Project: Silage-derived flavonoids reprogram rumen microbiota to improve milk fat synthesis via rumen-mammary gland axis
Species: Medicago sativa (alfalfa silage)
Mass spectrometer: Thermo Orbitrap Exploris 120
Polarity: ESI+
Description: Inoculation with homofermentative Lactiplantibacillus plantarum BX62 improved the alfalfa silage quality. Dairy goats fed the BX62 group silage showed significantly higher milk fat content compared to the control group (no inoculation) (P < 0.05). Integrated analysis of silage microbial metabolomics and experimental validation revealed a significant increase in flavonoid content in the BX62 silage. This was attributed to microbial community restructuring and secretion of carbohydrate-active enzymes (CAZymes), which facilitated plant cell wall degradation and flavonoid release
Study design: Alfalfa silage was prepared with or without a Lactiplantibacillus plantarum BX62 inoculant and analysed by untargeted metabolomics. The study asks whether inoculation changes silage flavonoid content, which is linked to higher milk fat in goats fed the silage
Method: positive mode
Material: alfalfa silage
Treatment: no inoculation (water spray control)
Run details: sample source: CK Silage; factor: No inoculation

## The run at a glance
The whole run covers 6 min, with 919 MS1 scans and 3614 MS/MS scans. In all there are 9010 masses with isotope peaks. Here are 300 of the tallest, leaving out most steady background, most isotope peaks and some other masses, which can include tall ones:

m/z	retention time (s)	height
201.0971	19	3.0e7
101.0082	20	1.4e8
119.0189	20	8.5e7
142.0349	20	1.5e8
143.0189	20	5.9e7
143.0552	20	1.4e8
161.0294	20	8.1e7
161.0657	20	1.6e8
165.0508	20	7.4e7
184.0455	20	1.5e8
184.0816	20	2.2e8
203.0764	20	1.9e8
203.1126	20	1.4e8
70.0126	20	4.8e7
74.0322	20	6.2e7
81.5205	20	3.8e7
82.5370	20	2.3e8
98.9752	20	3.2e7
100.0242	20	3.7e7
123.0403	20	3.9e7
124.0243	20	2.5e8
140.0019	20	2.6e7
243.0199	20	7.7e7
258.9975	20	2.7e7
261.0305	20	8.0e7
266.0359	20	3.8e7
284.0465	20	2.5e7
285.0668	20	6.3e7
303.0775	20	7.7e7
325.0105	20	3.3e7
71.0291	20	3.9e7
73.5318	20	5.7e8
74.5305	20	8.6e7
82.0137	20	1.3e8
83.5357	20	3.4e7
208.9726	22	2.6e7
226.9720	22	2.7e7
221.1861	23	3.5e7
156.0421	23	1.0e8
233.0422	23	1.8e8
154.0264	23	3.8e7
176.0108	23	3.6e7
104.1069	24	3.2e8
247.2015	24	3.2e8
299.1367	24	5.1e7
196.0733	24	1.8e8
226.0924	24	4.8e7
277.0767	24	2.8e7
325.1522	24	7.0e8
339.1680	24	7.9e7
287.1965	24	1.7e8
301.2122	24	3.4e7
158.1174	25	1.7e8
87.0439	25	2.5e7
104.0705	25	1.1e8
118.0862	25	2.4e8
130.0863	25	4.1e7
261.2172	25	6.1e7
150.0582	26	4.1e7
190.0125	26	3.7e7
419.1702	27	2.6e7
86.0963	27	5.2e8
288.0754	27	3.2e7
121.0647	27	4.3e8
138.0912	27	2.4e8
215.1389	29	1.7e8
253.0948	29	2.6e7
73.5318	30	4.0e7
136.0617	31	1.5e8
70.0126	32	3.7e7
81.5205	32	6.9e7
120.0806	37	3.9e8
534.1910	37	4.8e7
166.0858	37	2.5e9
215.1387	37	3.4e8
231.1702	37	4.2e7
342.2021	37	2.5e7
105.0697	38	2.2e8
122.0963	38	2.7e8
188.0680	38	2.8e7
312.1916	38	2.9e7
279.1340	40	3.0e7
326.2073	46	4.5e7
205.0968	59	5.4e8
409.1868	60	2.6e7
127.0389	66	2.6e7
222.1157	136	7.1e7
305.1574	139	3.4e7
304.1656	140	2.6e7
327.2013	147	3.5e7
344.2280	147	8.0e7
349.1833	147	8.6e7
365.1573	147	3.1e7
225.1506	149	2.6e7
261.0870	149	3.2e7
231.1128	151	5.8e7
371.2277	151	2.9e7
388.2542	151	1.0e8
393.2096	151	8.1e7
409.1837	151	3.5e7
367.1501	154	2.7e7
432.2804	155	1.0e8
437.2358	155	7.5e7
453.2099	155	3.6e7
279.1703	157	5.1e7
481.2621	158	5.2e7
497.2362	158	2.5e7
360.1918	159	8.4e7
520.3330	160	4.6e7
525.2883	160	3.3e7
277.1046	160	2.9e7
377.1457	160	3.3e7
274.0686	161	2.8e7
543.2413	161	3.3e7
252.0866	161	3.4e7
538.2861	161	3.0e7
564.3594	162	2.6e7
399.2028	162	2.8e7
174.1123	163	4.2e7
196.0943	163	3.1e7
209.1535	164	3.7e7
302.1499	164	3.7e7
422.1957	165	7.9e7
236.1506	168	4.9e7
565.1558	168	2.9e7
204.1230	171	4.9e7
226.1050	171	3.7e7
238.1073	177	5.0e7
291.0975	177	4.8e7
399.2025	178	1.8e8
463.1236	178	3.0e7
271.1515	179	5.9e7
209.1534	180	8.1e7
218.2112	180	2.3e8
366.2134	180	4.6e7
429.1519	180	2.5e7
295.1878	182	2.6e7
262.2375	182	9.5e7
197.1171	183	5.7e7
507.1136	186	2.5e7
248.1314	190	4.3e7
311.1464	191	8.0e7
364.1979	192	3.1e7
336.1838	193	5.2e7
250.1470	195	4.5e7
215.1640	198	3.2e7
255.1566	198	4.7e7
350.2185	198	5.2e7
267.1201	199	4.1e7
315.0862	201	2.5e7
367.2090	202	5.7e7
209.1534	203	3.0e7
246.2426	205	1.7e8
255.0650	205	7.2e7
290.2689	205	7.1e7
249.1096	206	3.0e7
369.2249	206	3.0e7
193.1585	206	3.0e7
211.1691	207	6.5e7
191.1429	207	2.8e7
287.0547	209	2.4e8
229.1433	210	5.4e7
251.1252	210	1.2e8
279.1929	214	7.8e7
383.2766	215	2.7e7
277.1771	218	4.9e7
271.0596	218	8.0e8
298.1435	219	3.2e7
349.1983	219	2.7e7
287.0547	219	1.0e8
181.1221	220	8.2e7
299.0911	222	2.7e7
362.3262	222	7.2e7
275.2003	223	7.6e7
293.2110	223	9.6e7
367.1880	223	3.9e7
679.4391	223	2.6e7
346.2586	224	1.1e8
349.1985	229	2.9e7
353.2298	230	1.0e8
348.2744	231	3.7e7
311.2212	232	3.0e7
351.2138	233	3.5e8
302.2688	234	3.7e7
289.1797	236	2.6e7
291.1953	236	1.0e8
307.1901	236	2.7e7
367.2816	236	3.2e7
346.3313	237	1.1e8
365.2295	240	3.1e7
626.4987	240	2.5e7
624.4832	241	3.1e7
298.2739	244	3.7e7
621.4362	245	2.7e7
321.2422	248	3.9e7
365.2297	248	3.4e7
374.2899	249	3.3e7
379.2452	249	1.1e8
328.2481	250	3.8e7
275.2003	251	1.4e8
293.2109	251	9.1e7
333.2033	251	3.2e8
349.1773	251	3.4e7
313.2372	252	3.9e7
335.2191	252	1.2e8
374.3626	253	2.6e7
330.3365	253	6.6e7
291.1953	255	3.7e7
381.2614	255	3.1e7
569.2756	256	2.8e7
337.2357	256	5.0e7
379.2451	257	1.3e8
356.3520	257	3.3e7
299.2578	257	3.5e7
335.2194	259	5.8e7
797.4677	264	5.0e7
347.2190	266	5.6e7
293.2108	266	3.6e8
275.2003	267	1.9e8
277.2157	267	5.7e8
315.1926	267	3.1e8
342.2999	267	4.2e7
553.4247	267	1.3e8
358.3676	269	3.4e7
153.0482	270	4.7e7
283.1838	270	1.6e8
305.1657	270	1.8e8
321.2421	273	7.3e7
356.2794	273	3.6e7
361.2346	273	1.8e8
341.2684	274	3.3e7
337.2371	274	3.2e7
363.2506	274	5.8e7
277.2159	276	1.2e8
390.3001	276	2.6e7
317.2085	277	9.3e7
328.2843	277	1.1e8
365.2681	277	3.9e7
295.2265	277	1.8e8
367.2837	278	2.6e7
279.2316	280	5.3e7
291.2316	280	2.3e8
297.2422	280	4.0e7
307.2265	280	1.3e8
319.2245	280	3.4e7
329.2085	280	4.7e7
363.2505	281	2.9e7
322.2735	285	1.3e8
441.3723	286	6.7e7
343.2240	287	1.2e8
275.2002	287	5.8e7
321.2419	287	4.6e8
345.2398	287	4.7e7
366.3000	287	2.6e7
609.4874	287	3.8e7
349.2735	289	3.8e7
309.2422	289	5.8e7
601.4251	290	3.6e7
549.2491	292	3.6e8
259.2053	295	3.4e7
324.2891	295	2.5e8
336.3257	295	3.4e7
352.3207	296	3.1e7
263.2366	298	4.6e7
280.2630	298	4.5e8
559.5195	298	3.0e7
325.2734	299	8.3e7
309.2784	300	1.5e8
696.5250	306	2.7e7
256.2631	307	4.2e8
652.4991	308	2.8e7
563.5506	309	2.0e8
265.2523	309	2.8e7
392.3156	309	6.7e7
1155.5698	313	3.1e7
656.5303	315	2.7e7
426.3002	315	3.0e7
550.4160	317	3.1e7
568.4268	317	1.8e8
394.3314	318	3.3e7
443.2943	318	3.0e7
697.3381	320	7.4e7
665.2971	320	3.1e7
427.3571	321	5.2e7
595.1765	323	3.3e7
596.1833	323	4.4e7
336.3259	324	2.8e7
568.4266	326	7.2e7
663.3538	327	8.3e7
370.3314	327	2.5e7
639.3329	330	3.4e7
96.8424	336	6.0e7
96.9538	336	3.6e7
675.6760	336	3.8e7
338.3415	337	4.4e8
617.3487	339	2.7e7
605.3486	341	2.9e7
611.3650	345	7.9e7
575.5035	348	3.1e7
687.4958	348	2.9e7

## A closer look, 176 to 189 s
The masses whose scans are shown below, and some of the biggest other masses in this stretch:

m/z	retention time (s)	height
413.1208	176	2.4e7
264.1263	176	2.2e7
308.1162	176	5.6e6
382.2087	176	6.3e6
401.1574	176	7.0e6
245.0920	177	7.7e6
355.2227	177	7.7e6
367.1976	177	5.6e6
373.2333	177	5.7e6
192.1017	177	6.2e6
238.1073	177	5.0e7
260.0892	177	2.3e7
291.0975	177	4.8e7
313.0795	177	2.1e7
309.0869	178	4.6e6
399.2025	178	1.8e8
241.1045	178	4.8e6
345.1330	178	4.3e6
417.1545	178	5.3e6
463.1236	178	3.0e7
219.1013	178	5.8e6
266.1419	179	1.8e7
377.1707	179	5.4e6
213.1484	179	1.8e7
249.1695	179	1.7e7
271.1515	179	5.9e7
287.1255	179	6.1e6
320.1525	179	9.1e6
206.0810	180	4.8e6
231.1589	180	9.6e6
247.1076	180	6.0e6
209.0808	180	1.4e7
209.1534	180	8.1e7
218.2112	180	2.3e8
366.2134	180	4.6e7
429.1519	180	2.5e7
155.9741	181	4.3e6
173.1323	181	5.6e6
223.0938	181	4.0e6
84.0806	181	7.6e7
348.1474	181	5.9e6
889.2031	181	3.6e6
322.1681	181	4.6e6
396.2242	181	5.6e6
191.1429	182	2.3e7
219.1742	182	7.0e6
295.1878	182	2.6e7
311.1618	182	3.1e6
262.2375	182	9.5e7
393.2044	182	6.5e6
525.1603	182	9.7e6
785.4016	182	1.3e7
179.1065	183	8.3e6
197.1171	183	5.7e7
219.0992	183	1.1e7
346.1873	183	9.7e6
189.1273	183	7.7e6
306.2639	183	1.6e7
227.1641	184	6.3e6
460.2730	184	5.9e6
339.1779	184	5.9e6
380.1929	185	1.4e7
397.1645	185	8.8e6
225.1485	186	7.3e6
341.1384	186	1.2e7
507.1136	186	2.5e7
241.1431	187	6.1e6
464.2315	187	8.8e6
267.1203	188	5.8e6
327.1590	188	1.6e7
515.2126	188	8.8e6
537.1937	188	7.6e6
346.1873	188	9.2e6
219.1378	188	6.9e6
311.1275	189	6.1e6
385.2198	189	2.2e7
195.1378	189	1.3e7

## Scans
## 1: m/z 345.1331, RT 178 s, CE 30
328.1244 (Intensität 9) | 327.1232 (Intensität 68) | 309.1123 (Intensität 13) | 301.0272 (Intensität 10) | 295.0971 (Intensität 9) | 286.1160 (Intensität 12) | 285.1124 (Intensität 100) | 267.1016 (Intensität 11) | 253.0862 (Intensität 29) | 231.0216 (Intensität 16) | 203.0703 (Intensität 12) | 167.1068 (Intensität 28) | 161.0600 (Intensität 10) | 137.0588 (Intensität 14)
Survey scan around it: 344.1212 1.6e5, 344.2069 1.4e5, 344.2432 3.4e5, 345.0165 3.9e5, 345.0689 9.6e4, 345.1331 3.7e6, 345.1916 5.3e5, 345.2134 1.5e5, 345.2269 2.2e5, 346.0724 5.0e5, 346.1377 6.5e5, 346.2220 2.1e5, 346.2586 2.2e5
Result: Ion formula C19H21O6+; adduct and structure open.
Peak assignments: 137.0588 C8H9O2+; 161.0600 C10H9O2+; 167.1068 C10H15O2+; 203.0703 C12H11O3+; 253.0862 C16H13O3+; 267.1016 C17H15O3+; 285.1124 C17H17O4+; 295.0971 C18H15O4+; 309.1123 C19H17O4+; 327.1232 C19H19O5+

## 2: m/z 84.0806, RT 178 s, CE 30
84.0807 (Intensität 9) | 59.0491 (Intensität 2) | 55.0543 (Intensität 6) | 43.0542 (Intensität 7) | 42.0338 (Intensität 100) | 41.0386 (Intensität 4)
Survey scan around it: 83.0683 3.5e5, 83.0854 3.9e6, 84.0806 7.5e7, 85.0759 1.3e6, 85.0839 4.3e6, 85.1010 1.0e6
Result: Ion formula C5H10N+; adduct and structure open. Likely class: Organonitrogen compounds.
Peak assignments: 42.0338 C2H4N+; 43.0542 C3H7+; 55.0543 C4H7+; 84.0807 C5H10N+ (precursor)

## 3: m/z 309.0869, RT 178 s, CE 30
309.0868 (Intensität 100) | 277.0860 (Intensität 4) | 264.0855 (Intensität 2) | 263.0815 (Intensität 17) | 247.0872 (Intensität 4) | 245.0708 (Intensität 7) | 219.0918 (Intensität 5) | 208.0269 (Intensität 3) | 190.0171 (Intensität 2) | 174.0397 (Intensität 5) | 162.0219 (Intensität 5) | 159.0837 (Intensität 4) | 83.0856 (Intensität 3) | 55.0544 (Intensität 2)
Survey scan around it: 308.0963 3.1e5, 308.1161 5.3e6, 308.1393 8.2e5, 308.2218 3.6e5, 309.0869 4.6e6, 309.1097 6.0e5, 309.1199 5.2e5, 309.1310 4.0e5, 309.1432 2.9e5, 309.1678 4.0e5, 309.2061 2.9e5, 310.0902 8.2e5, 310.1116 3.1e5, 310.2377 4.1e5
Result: Ion formula probably C17H13N2O4+.
Chance of each structure for C17H12N2O4 [M+H]+: Flazin, O=C(O)c1cc2c([nH]c3ccccc32)c(-c2ccc(CO)o2)n1, p=0.46; O=C(O)CN1C(=O)c2ccccc2N2C(=O)c3ccccc3C12, p=0.05; none of these, p=0.49
Peak assignments: 219.0918 C15H11N2+; 245.0708 C16H9N2O+; 247.0872 C16H11N2O+; 263.0815 C16H11N2O2+; 309.0868 C17H13N2O4+ (precursor)

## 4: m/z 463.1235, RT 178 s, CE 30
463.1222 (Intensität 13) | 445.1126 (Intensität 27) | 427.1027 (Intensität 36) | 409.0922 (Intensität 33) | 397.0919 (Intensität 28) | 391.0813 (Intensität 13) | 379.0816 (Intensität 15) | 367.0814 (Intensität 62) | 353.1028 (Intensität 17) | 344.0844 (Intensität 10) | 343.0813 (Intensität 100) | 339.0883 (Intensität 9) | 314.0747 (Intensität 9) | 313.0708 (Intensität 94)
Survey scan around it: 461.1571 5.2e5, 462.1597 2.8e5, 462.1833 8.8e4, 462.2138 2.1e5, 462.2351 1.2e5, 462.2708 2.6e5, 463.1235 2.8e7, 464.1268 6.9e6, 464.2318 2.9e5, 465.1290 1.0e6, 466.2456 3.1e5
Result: Ion formula C22H23O11+; adduct and structure open. Likely class: Flavonoids.
Peak assignments: 313.0708 C17H13O6+; 343.0813 C18H15O7+; 353.1028 C20H17O6+; 367.0814 C20H15O7+; 379.0816 C21H15O7+; 391.0813 C22H15O7+; 397.0919 C21H17O8+; 409.0922 C22H17O8+; 427.1027 C22H19O9+; 445.1126 C22H21O10+; 463.1222 C22H23O11+ (precursor)

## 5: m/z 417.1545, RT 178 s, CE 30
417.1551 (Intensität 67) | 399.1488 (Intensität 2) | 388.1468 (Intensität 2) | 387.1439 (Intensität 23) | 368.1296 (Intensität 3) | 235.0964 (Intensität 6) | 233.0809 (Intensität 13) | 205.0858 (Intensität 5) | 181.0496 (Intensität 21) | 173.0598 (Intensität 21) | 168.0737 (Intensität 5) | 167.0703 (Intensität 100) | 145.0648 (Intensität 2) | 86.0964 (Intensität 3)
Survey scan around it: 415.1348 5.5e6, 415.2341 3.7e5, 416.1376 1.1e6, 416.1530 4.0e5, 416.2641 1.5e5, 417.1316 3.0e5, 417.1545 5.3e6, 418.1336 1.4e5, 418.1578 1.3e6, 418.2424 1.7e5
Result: Ion formula C22H25O8+; adduct and structure open. Likely class: Furanoid lignans.
Chance of each structure for C22H26O9 [M+H-H2O]+: Ciwujiatone, COc1cc(C(=O)C2COC(c3cc(OC)c(O)c(OC)c3)C2CO)cc(OC)c1O, p=0.34; none of these, p=0.66
Peak assignments: 167.0703 C9H11O3+; 173.0598 C11H9O2+; 181.0496 C9H9O4+; 205.0858 C12H13O3+; 233.0809 C13H13O4+; 235.0964 C13H15O4+; 387.1439 C21H23O7+; 417.1551 C22H25O8+ (precursor)

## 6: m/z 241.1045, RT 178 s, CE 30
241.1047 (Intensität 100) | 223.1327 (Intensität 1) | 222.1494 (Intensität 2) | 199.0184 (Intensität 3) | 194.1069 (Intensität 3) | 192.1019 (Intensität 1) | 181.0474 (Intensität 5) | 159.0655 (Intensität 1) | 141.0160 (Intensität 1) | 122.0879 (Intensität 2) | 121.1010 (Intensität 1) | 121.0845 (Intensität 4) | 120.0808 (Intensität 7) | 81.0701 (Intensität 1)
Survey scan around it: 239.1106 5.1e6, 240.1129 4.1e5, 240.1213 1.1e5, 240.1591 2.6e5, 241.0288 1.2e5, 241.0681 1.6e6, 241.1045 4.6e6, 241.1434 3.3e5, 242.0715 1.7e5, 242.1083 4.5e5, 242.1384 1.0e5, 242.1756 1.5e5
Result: Fragments with one fitting formula: 159.0655 C7H11O4+, 120.0808 C8H10N+, 81.0701 C6H9+. Often a marker: 120.0808 (phenylalanine immonium); isomers are possible.

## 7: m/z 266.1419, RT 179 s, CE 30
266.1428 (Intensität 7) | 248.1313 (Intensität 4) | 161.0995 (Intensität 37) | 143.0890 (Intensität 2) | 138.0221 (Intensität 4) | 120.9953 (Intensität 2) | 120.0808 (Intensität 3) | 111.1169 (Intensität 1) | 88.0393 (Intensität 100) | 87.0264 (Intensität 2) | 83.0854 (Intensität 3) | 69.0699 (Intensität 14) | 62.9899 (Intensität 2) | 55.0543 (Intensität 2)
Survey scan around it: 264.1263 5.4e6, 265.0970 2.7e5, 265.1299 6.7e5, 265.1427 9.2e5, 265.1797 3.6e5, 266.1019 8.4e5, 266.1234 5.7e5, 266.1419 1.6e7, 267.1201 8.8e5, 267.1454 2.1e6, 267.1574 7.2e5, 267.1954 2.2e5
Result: Likely formula C11H23NO4S ([M+H]+, ion C11H24NO4S+).
Peak assignments: 69.0699 C5H9+; 88.0393 C3H6NO2+; 138.0221 C3H8NO3S+; 161.0995 C8H17OS+; 248.1313 C11H22NO3S+; 266.1428 C11H24NO4S+ (precursor)

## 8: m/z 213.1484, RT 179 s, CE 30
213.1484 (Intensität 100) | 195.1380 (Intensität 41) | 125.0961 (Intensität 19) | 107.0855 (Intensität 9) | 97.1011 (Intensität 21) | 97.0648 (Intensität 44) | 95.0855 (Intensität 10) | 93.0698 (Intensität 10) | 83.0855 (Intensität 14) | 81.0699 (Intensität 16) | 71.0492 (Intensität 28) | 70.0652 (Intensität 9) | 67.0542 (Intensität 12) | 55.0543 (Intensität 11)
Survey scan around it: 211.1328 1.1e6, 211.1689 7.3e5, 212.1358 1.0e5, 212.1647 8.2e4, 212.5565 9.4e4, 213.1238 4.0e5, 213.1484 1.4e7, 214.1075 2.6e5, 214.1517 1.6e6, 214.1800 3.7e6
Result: Level 4: C12H21O3+.
Peak assignments: 55.0543 C4H7+; 67.0542 C5H7+; 71.0492 C4H7O+; 81.0699 C6H9+; 83.0855 C6H11+; 93.0698 C7H9+; 95.0855 C7H11+; 97.0648 C6H9O+; 97.1011 C7H13+; 107.0855 C8H11+; 125.0961 C8H13O+; 195.1380 C12H19O2+; 213.1484 C12H21O3+ (precursor)

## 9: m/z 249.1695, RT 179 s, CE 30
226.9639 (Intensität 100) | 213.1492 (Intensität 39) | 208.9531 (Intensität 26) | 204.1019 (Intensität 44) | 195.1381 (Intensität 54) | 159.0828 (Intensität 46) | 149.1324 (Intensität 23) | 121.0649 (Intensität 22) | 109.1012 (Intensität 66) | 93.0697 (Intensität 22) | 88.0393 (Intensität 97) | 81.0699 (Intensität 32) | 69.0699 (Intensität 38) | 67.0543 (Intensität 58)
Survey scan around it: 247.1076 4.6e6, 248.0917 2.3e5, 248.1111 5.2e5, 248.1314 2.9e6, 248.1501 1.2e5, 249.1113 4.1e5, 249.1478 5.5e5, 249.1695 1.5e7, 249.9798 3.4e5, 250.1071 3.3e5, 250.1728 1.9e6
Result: Ion formula C12H25O5+; adduct and structure open. This ion alone may not settle the call.
Peak assignments: 67.0543 C5H7+; 69.0699 C5H9+; 81.0699 C6H9+; 93.0697 C7H9+; 109.1012 C8H13+; 121.0649 C8H9O+; 149.1324 C11H17+; 195.1381 C12H19O2+; 213.1492 C12H21O3+

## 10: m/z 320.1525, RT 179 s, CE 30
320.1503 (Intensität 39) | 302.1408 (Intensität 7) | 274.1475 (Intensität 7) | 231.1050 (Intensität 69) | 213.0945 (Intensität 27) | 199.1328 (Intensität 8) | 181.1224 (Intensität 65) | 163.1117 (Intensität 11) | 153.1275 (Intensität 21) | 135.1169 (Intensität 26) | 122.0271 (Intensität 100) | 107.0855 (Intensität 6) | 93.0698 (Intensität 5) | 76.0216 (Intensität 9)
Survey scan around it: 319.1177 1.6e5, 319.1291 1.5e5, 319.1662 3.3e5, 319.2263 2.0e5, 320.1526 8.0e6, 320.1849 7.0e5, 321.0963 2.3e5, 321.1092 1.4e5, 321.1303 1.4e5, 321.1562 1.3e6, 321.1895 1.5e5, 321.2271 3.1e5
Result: Likely formula C14H25NO5S ([M+H]+, ion C14H26NO5S+). Likely class: Carboxylic acids and derivatives.
Chance of each structure for C14H25NO5S [M+H]+: NC(CSC(CC=O)CCCCCCCC(=O)O)C(=O)O (in silico), p=0.08; NC(CSCCC(=O)CCCCCCCC(=O)O)C(=O)O (in silico), p=0.05; none of these, p=0.87
Peak assignments: 76.0216 C2H6NS+; 93.0698 C7H9+; 107.0855 C8H11+; 122.0271 C3H8NO2S+; 135.1169 C10H15+; 153.1275 C10H17O+; 163.1117 C11H15O+; 181.1224 C11H17O2+; 199.1328 C11H19O3+; 213.0945 C11H17O2S+; 231.1050 C11H19O3S+; 274.1475 C13H24NO3S+; 320.1503 C14H26NO5S+ (precursor)

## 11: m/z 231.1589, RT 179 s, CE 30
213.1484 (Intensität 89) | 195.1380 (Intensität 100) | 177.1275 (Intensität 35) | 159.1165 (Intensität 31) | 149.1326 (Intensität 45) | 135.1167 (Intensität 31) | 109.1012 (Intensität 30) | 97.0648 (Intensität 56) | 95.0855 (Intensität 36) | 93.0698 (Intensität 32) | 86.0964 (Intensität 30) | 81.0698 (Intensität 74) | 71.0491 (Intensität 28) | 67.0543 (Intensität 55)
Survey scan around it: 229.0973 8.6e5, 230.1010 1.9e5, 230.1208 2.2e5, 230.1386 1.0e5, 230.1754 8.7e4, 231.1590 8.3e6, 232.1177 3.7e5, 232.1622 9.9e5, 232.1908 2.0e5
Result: Appears at about the same time as scan 9, and together they fit one molecule, C12H24O5, as [M+H]+ there and [M+H-H2O]+ here. From this scan alone: Mass differences fit H2O to 213.1484, 2 H2O to 195.1380, 3 H2O to 177.1275. Fragments with one fitting formula: 109.1012 C8H13+, 97.0648 C6H9O+, 95.0855 C7H11+, 86.0964 C5H12N+, 81.0698 C6H9+, 71.0491 C4H7O+, 67.0543 C5H7+. Often a marker: 86.0964 (leucine or isoleucine immonium); isomers are possible.

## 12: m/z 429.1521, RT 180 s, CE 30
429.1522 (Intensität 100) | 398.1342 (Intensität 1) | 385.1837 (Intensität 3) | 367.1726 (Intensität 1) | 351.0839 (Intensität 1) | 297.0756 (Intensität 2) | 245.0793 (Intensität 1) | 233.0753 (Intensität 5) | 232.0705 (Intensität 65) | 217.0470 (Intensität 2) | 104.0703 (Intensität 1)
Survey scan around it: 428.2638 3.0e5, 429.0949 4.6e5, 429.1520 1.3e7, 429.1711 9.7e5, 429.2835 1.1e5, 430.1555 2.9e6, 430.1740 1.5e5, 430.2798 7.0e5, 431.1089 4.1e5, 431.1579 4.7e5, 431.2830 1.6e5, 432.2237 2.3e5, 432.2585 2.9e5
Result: Tentatively COc1cc(C(O)C(CO)Oc2c(OC)cc(C=CCO)cc2OC)ccc1O (C21H26O8, [M+Na]+).
Chance of each structure for C21H26O8 [M+Na]+: COc1cc(C(O)C(CO)Oc2c(OC)cc(C=CCO)cc2OC)ccc1O, p=0.59; COc1ccc(C(O)C(CO)Oc2c(OC)cc(C=CCO)cc2OC)cc1O, p=0.04; none of these, p=0.37
Peak assignments: 232.0705 C11H13NaO4+•; 429.1522 C21H26NaO8+ (precursor)

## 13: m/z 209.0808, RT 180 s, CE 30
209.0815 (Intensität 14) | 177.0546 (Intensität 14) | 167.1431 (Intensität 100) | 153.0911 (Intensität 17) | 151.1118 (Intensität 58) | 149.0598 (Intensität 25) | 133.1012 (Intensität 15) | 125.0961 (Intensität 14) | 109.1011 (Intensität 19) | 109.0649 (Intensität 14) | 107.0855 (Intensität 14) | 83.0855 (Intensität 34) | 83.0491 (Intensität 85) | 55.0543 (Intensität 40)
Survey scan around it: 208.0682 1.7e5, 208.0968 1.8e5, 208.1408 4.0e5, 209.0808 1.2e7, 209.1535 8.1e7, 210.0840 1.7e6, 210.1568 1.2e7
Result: Ion formula C11H13O4+; adduct and structure open. The spectrum may be mixed.
Peak assignments: 55.0543 C4H7+; 83.0491 C5H7O+; 107.0855 C8H11+; 109.0649 C7H9O+; 109.1011 C8H13+; 125.0961 C8H13O+; 149.0598 C9H9O2+; 153.0911 C9H13O2+; 177.0546 C10H9O3+; 209.0815 C11H13O4+ (precursor)

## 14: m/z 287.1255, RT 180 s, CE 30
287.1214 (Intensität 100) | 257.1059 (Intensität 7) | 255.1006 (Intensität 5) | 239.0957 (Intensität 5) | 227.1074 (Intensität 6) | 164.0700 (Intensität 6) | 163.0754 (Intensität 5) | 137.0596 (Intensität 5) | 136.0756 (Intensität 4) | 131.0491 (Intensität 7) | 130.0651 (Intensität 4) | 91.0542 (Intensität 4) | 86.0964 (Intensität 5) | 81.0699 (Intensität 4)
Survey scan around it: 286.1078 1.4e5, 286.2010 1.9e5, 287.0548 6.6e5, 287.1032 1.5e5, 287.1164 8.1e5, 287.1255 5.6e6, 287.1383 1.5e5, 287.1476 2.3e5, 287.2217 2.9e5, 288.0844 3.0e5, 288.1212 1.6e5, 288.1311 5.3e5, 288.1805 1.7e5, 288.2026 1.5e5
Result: Appears at about the same time as scan 9, and together they fit one molecule, C12H24O5, as [M+H]+ there and [M+K]+ here. From this scan alone: Mass differences fit CH4O to 255.1006. Fragments with one fitting formula: 136.0756 C8H10NO+, 130.0651 C9H8N+, 91.0542 C7H7+, 86.0964 C5H12N+, 81.0699 C6H9+. Often a marker: 136.0756 (tyrosine immonium), 130.0651 (indole methylene), 91.0542 (benzyl or tropylium); isomers are possible.

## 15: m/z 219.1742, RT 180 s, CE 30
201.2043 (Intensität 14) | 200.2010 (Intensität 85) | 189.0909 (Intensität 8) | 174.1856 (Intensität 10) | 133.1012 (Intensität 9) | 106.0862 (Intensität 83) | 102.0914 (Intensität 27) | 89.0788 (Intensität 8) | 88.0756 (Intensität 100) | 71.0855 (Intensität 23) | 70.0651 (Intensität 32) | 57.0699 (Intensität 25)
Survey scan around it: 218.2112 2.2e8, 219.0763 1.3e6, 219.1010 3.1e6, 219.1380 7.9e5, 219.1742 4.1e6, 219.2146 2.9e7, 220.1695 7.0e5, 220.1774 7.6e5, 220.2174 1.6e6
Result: Fragments with one fitting formula: 133.1012 C10H13+, 71.0855 C5H11+, 57.0699 C4H9+. The spectrum may be mixed.

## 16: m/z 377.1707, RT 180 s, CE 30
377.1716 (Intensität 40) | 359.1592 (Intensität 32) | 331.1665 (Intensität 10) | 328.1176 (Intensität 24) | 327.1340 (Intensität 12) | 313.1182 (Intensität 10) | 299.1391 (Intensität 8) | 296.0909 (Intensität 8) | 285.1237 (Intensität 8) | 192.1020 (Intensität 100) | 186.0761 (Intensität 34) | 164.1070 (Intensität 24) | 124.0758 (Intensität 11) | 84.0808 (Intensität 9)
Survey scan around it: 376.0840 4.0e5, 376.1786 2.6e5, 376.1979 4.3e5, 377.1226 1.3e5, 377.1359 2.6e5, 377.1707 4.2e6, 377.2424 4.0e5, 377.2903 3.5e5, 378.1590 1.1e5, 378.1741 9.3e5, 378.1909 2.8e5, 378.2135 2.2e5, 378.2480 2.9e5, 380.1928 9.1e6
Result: Likely formula C19H24N2O6 ([M+H]+, ion C19H25N2O6+).
Peak assignments: 84.0808 C5H10N+; 124.0758 C7H10NO+; 164.1070 C10H14NO+; 186.0761 C8H12NO4+; 192.1020 C11H14NO2+; 285.1237 C16H17N2O3+; 296.0909 C17H14NO4+; 299.1391 C17H19N2O3+; 313.1182 C17H17N2O4+; 327.1340 C18H19N2O4+; 328.1176 C18H18NO5+; 359.1592 C19H23N2O5+; 377.1716 C19H25N2O6+ (precursor)

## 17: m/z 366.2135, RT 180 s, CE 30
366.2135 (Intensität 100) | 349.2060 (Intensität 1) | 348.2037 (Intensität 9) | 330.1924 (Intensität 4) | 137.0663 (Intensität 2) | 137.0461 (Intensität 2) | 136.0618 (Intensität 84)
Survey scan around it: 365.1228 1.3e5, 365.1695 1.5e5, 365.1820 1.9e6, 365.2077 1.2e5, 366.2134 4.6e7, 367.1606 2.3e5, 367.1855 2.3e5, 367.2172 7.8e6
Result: Ion formula probably C17H28N5O4+.
Peak assignments: 136.0618 C5H6N5+; 330.1924 C17H24N5O2+; 348.2037 C17H26N5O3+; 366.2135 C17H28N5O4+ (precursor)

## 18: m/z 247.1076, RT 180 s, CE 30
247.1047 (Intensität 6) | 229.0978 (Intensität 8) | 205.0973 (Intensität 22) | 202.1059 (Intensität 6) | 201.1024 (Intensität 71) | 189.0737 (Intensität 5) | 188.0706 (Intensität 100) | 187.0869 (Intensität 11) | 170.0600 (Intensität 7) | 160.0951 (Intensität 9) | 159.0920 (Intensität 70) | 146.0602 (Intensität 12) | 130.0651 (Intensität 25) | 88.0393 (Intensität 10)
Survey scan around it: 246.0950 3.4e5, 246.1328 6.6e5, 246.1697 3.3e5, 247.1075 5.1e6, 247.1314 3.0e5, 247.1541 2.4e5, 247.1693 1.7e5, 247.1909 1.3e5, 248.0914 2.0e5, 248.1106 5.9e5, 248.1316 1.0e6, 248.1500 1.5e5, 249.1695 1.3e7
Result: Neutral formula C13H14N2O3 ([M+H]+); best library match N-Acetyltryptophan, SMILES CC(O)=NC(Cc1c[nH]c2ccccc12)C(=O)O. Compound class: Organic acids and derivatives / Carboxylic acids and derivatives.
Peak assignments: 88.0393 C3H6NO2+; 130.0651 C9H8N+ indolylmethyl (quinolinium); 146.0602 C9H8NO+; 159.0920 C10H11N2+ tryptophan immonium; 170.0600 C11H8NO+; 187.0869 C11H11N2O+; 188.0706 C11H10NO2+ (piece *C(Cc1c[nH]c2ccccc12)C(=O)O); 201.1024 C12H13N2O+; 205.0973 C11H13N2O2+; 229.0978 C13H13N2O2+

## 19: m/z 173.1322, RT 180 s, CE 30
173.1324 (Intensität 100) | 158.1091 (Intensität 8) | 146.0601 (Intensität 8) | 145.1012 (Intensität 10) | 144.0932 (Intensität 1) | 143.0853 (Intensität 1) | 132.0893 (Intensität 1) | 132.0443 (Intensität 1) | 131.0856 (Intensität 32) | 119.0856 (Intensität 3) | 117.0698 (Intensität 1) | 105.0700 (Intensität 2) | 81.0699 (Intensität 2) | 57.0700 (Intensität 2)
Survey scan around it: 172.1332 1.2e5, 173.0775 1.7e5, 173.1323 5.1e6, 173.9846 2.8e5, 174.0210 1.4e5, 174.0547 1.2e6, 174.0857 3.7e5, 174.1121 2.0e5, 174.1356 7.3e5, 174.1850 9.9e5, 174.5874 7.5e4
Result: Ion formula C13H17+; adduct and structure open.
Peak assignments: 57.0700 C4H9+; 81.0699 C6H9+; 105.0700 C8H9+; 117.0698 C9H9+; 119.0856 C9H11+; 131.0856 C10H11+; 143.0853 C11H11+; 145.1012 C11H13+; 158.1091 C12H14+•; 173.1324 C13H17+ (precursor)

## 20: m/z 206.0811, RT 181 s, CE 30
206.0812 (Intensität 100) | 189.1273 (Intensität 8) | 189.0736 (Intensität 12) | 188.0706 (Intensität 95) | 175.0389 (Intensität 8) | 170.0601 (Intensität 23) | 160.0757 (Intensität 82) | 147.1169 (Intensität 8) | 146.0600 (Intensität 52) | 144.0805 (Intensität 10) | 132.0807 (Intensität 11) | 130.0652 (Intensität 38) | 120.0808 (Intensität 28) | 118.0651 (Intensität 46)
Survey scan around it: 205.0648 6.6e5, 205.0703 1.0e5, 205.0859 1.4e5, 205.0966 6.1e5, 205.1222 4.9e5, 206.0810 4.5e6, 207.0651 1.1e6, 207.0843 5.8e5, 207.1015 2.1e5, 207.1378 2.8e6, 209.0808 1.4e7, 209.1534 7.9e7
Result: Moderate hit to Indolelactic acid, O=C(O)C(O)Cc1c[nH]c2ccccc12; C11H11NO3 as [M+H]+. The formula is firmer than the structure.
Peak assignments: 118.0651 C8H8N+; 130.0652 C9H8N+; 132.0807 C9H10N+; 144.0805 C10H10N+; 146.0600 C9H8NO+; 160.0757 C10H10NO+; 170.0601 C11H8NO+; 188.0706 C11H10NO2+; 206.0812 C11H12NO3+ (precursor)

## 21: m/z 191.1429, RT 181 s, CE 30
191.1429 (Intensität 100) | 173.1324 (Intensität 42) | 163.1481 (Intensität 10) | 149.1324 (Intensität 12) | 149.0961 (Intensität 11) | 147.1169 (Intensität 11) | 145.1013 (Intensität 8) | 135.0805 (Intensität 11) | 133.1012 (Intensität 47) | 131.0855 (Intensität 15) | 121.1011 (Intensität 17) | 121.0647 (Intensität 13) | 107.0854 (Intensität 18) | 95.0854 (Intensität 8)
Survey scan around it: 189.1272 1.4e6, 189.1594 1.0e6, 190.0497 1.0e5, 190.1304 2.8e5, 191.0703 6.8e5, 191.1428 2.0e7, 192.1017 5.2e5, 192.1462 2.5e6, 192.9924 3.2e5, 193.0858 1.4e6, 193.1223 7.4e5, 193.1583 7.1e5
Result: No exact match. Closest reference: Dihydrojasmonic Acid, CCCCCC1C(=O)CCC1CC(=O)O ([M+H-2H2O]+ 177.1274), shifted by +14.0157 (+CH2). Ion formula C13H19O+. Likely change: one more CH2 (methylated form or homolog). The formula is firmer than the structure.
Peak assignments: 95.0854 C7H11+; 107.0854 C8H11+; 121.0647 C8H9O+; 121.1011 C9H13+; 131.0855 C10H11+; 133.1012 C10H13+; 135.0805 C9H11O+; 145.1013 C11H13+; 147.1169 C11H15+; 149.0961 C10H13O+; 149.1324 C11H17+; 163.1481 C12H19+; 173.1324 C13H17+; 191.1429 C13H19O+ (precursor)

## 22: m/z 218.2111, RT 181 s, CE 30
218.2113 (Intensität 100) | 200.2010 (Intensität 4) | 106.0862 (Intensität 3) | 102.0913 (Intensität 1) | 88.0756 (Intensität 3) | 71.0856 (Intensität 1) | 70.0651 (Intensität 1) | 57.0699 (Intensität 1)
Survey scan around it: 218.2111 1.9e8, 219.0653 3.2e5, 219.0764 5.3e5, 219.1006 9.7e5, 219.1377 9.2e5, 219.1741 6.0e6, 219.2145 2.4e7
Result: Tentatively 2-[2-hydroxyethyl(octyl)amino]ethanol, CCCCCCCCN(CCO)CCO (C12H27NO2, [M+H]+). Likely class: Organonitrogen compounds.
Chance of each structure: 2-[2-hydroxyethyl(octyl)amino]ethanol, CCCCCCCCN(CCO)CCO as [M+H]+, p=0.60; Dodecanoic acid, CCCCCCCCCCCC(=O)O as [M+NH4]+, p=0.07; none of these, p=0.33
Peak assignments: 57.0699 C4H9+; 70.0651 C4H8N+; 71.0856 C5H11+; 88.0756 C4H10NO+; 102.0913 C5H12NO+; 106.0862 C4H12NO2+; 200.2010 C12H26NO+; 218.2113 C12H28NO2+ (precursor)

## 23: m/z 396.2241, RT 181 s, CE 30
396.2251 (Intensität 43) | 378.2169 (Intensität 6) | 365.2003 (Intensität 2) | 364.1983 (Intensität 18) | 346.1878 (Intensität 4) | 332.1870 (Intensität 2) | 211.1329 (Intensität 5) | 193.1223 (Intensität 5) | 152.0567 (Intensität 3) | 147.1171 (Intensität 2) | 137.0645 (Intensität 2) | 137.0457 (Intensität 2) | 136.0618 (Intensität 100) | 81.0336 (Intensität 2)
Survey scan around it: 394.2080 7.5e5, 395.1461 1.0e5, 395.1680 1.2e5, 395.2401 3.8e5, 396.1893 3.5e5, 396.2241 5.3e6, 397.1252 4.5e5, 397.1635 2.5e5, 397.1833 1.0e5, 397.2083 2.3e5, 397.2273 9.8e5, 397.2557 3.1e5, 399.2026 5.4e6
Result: Ion C18H30N5O5+; neutral C18H29N5O5, RDBE 7; structure open.
Peak assignments: 136.0618 C5H6N5+; 193.1223 C12H17O2+; 211.1329 C12H19O3+; 346.1878 C17H24N5O3+; 364.1983 C17H26N5O4+; 396.2251 C18H30N5O5+ (precursor)

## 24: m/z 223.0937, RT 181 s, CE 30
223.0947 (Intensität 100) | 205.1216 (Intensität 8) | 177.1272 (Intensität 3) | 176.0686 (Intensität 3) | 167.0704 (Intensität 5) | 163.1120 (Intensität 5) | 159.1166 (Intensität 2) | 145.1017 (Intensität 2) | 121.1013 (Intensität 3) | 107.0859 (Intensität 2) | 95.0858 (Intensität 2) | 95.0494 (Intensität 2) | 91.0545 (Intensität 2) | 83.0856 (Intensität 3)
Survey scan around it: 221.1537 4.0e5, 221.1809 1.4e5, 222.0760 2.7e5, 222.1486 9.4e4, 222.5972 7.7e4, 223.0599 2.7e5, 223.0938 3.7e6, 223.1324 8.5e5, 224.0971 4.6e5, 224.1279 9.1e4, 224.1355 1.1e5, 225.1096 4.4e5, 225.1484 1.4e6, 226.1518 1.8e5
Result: Ion formula probably C10H16NaO4+. This spectrum alone may not be enough to confirm it.
Peak assignments: 83.0856 C6H11+; 91.0545 C7H7+; 95.0494 C6H7O+; 95.0858 C7H11+; 107.0859 C8H11+; 121.1013 C9H13+; 167.0704 C9H11O3+; 223.0947 C10H16NaO4+ (precursor)

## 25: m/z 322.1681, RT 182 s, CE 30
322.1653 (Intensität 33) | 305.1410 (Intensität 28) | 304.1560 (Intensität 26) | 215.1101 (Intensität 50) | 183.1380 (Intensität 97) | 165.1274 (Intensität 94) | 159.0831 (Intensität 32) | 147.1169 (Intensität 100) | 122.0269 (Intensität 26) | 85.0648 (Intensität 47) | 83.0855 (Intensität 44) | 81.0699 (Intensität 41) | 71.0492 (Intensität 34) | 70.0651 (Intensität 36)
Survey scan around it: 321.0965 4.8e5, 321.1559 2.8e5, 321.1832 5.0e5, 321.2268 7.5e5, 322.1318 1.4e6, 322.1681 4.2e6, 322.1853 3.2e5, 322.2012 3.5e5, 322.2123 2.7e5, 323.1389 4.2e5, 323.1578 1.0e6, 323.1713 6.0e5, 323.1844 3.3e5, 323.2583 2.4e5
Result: Likely formula C14H27NO5S ([M+H]+, ion C14H28NO5S+). Likely class: Carboxylic acids and derivatives.
Peak assignments: 70.0651 C4H8N+; 71.0492 C4H7O+; 81.0699 C6H9+; 83.0855 C6H11+; 85.0648 C5H9O+; 122.0269 C3H8NO2S+; 147.1169 C11H15+; 159.0831 C8H15OS+; 165.1274 C11H17O+; 183.1380 C11H19O2+; 215.1101 C11H19O2S+; 305.1410 C14H25O5S+; 322.1653 C14H28NO5S+ (precursor)

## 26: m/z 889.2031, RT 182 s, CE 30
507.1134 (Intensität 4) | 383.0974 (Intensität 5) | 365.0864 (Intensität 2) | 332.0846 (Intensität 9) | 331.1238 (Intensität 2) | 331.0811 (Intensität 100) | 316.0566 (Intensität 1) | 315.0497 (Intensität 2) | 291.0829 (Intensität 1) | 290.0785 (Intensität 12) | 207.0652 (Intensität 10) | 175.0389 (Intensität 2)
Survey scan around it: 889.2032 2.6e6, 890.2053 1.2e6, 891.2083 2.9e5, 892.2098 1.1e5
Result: [M+H]+ of C40H40O23; a weak lead is Tricin 7-[sinapoyl-(->2)-glucuronyl-(1->2)-glucuronide], COc1cc(C=CC(=O)OC2C(OC3C(Oc4cc(O)c5c(=O)cc(-c6cc(OC)c(O)c(OC)c6)oc5c4)OC(C(=O)O)C(O)C3O)OC(C(=O)O)C(O)C2O)cc(OC)c1O or something close to it. Likely class: Flavonoids.
Peak assignments: 207.0652 C11H11O4+; 290.0785 C15H14O6+•; 331.0811 C17H15O7+; 383.0974 C17H19O10+

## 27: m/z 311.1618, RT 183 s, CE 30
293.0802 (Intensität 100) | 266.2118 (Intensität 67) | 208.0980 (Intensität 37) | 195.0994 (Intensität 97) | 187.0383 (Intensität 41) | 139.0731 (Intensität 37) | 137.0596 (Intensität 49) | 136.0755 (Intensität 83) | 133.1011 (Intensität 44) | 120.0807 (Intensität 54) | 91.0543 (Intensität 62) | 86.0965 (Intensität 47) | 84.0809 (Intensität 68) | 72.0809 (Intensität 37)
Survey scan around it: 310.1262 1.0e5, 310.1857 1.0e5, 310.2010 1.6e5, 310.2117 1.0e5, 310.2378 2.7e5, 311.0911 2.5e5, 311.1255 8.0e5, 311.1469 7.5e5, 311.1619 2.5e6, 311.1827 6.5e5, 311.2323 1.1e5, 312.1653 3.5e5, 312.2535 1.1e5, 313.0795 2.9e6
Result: Fragments with one fitting formula: 136.0755 C8H10NO+, 133.1011 C10H13+, 120.0807 C8H10N+, 91.0543 C7H7+, 86.0965 C5H12N+, 84.0809 C5H10N+, 72.0809 C4H10N+. Often a marker: 136.0755 (tyrosine immonium), 120.0807 (phenylalanine immonium), 91.0543 (benzyl or tropylium); isomers are possible. The spectrum may be mixed.

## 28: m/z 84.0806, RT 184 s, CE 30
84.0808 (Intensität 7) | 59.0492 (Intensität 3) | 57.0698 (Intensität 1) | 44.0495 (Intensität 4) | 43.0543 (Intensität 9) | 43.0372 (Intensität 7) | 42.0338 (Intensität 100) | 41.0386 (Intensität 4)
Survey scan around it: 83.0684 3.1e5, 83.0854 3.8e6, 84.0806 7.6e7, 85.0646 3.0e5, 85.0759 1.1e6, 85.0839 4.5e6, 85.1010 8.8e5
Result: Ion formula C5H10N+; adduct and structure open. Likely class: Organonitrogen compounds.
Peak assignments: 41.0386 C3H5+; 42.0338 C2H4N+; 43.0543 C3H7+; 44.0495 C2H6N+; 84.0808 C5H10N+ (precursor)

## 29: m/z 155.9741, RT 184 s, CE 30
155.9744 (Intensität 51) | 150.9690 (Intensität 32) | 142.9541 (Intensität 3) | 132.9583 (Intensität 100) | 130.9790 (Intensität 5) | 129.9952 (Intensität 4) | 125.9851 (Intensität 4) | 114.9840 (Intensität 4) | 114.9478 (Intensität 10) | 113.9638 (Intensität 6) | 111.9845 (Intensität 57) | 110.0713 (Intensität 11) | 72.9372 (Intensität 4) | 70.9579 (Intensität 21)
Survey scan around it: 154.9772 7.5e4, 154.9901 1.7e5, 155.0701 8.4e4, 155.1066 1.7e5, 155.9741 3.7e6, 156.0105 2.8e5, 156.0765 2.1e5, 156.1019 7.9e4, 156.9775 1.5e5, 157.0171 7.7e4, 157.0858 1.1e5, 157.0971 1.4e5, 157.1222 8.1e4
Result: Likely inorganic or metal-containing ion.

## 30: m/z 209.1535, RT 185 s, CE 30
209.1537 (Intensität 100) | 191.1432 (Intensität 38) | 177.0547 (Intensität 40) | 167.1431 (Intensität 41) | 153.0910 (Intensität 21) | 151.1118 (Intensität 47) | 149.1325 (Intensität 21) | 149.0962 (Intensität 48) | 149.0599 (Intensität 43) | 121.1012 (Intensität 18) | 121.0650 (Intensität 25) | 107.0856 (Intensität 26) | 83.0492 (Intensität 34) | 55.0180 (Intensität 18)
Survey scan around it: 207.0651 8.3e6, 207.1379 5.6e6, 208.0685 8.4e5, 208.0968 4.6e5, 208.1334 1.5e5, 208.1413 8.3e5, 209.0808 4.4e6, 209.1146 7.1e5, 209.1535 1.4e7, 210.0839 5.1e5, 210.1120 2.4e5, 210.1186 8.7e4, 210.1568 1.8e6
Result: Likely formula C13H20O2 ([M+H]+, ion C13H21O2+).
Peak assignments: 55.0180 C3H3O+; 83.0492 C5H7O+; 107.0856 C8H11+; 121.0650 C8H9O+; 121.1012 C9H13+; 149.0962 C10H13O+; 149.1325 C11H17+; 151.1118 C10H15O+; 153.0910 C9H13O2+; 167.1431 C11H19O+; 191.1432 C13H19O+; 209.1537 C13H21O2+ (precursor)

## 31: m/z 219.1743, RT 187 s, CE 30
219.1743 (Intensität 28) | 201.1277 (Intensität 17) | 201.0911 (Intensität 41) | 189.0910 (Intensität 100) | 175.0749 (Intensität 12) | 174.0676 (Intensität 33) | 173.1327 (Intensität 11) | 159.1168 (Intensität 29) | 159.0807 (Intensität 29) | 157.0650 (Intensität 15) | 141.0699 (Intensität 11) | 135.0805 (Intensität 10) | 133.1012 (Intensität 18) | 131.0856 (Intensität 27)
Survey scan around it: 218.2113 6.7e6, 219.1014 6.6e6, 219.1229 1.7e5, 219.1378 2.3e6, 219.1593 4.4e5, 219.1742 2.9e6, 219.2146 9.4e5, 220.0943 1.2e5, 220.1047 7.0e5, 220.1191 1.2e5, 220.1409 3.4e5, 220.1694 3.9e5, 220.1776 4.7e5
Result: Ion formula C15H23O+; adduct and structure open. The spectrum may be mixed.

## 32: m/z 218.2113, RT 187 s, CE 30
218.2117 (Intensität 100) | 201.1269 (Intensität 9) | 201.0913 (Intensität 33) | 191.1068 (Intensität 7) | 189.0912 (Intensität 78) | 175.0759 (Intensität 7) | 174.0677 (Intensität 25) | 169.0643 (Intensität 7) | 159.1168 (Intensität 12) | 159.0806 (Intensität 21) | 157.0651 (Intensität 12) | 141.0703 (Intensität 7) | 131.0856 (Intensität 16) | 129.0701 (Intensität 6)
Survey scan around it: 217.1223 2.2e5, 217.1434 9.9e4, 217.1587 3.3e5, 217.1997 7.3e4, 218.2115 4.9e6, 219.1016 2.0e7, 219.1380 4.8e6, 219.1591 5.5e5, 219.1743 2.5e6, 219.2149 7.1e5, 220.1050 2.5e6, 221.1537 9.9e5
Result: Ion formula C12H28NO2+; adduct and structure open. A better scan would help confirm this. Much of the strong signal is not assigned to this ion.

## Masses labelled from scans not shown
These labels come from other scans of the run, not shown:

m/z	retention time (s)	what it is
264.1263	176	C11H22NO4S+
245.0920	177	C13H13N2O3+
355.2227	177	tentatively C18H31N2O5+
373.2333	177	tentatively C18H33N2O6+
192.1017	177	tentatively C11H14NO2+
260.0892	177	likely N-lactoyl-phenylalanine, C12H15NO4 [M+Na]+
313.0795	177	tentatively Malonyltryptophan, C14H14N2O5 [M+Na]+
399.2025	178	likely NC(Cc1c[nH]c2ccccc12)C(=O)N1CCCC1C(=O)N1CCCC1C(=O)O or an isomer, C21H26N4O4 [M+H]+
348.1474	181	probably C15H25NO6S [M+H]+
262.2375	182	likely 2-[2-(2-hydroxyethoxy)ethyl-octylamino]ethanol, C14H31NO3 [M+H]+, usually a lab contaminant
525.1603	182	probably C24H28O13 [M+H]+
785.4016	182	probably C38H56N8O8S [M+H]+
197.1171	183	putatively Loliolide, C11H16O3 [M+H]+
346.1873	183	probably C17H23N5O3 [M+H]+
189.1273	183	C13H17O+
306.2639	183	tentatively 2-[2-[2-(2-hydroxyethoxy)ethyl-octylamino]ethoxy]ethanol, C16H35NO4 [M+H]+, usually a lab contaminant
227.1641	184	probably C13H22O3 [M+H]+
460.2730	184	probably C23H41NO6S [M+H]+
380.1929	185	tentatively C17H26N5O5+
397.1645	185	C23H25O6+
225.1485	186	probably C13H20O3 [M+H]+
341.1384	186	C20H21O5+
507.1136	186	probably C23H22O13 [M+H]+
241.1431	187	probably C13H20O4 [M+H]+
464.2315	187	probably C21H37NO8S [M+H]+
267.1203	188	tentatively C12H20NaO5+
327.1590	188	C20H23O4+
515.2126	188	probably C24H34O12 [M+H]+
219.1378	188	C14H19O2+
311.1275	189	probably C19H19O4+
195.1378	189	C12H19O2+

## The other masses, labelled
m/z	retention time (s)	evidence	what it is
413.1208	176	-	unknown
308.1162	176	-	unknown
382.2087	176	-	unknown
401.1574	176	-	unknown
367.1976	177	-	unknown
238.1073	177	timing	probably [M+H]+ of the molecule that gives 260.0892 (likely N-lactoyl-phenylalanine)
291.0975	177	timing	probably [M+H]+ of the molecule that gives 313.0795 (tentatively Malonyltryptophan)
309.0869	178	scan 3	tentatively C17H13N2O4+
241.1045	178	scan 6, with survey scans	probably an isotope peak of 238.1073
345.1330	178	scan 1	C19H21O6+
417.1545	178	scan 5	C22H25O8+
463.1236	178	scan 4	C22H23O11+
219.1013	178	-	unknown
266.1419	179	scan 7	probably C11H23NO4S [M+H]+
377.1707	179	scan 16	probably C19H24N2O6 [M+H]+
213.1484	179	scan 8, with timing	probably [M+H-2H2O]+ of the molecule that gives 249.1695 (C12H24O5)
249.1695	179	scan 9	probably C12H25O5+, which with 271.1515, 287.1255, 231.1589 and 213.1484 fits [M+H]+ of C12H24O5
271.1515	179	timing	probably [M+Na]+ of the molecule that gives 249.1695 (C12H24O5)
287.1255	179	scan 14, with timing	probably [M+K]+ of the molecule that gives 249.1695 (C12H24O5)
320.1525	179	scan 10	probably C14H25NO5S [M+H]+
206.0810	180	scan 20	tentatively Indolelactic acid or an isomer, C11H11NO3 [M+H]+
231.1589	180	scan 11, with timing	probably [M+H-H2O]+ of the molecule that gives 249.1695 (C12H24O5)
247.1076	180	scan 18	putatively N-Acetyltryptophan, C13H14N2O3 [M+H]+
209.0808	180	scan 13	C11H13O4+ (the spectrum may be mixed)
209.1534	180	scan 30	probably C13H20O2 [M+H]+
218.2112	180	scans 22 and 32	tentatively 2-[2-hydroxyethyl(octyl)amino]ethanol, C12H27NO2 [M+H]+, usually a lab contaminant
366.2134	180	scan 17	tentatively C17H28N5O4+
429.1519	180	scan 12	tentatively COc1cc(C(O)C(CO)Oc2c(OC)cc(C=CCO)cc2OC)ccc1O, C21H26O8 [M+Na]+
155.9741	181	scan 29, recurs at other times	probably an inorganic or metal-containing ion (perhaps background, or a peak's tail)
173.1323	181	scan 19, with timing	C13H17+, probably an in-source fragment of the molecule that gives 191.1429 (C13H19O+)
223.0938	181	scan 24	tentatively C10H16NaO4+
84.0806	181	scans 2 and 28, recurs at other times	C5H10N+ (perhaps background, or a peak's tail)
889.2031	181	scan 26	tentatively Tricin 7-[sinapoyl-(->2)-glucuronyl-(1->2)-glucuronide] or an isomer, C40H40O23 [M+H]+
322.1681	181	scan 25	probably C14H27NO5S [M+H]+
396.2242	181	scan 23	C18H30N5O5+
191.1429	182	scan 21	C13H19O+
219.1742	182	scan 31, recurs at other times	probably C15H23O+ (the spectrum may be mixed) (perhaps background, or a peak's tail)
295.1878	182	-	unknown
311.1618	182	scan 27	unknown
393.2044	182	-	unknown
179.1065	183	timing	probably [M+H-H2O]+ of the molecule that gives 197.1171 (putatively Loliolide)
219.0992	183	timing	probably [M+Na]+ of the molecule that gives 197.1171 (putatively Loliolide)
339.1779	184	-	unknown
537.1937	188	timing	probably [M+Na]+ of the molecule that gives 515.2126 (C24H34O12)
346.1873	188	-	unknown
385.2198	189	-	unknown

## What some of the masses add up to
- At 177 s, 2 masses probably come from one molecule, likely N-lactoyl-phenylalanine (C12H15NO4): 260.0892 [M+Na]+ and 238.1073 [M+H]+.
- At 177 s, 2 masses probably come from one molecule, tentatively Malonyltryptophan (C14H14N2O5): 313.0795 [M+Na]+ and 291.0975 [M+H]+.
- At 179 s, 5 masses probably come from one molecule, C12H24O5: 249.1695 [M+H]+, 271.1515 [M+Na]+, 287.1255 [M+K]+, 231.1589 [M+H-H2O]+ and 213.1484 [M+H-2H2O]+.
- At 183 s, 3 masses probably come from one molecule, putatively Loliolide (C11H16O3): 197.1171 [M+H]+, 219.0992 [M+Na]+ and 179.1065 [M+H-H2O]+.
- At 188 s, 2 masses probably come from one molecule, C24H34O12: 515.2126 [M+H]+ and 537.1937 [M+Na]+.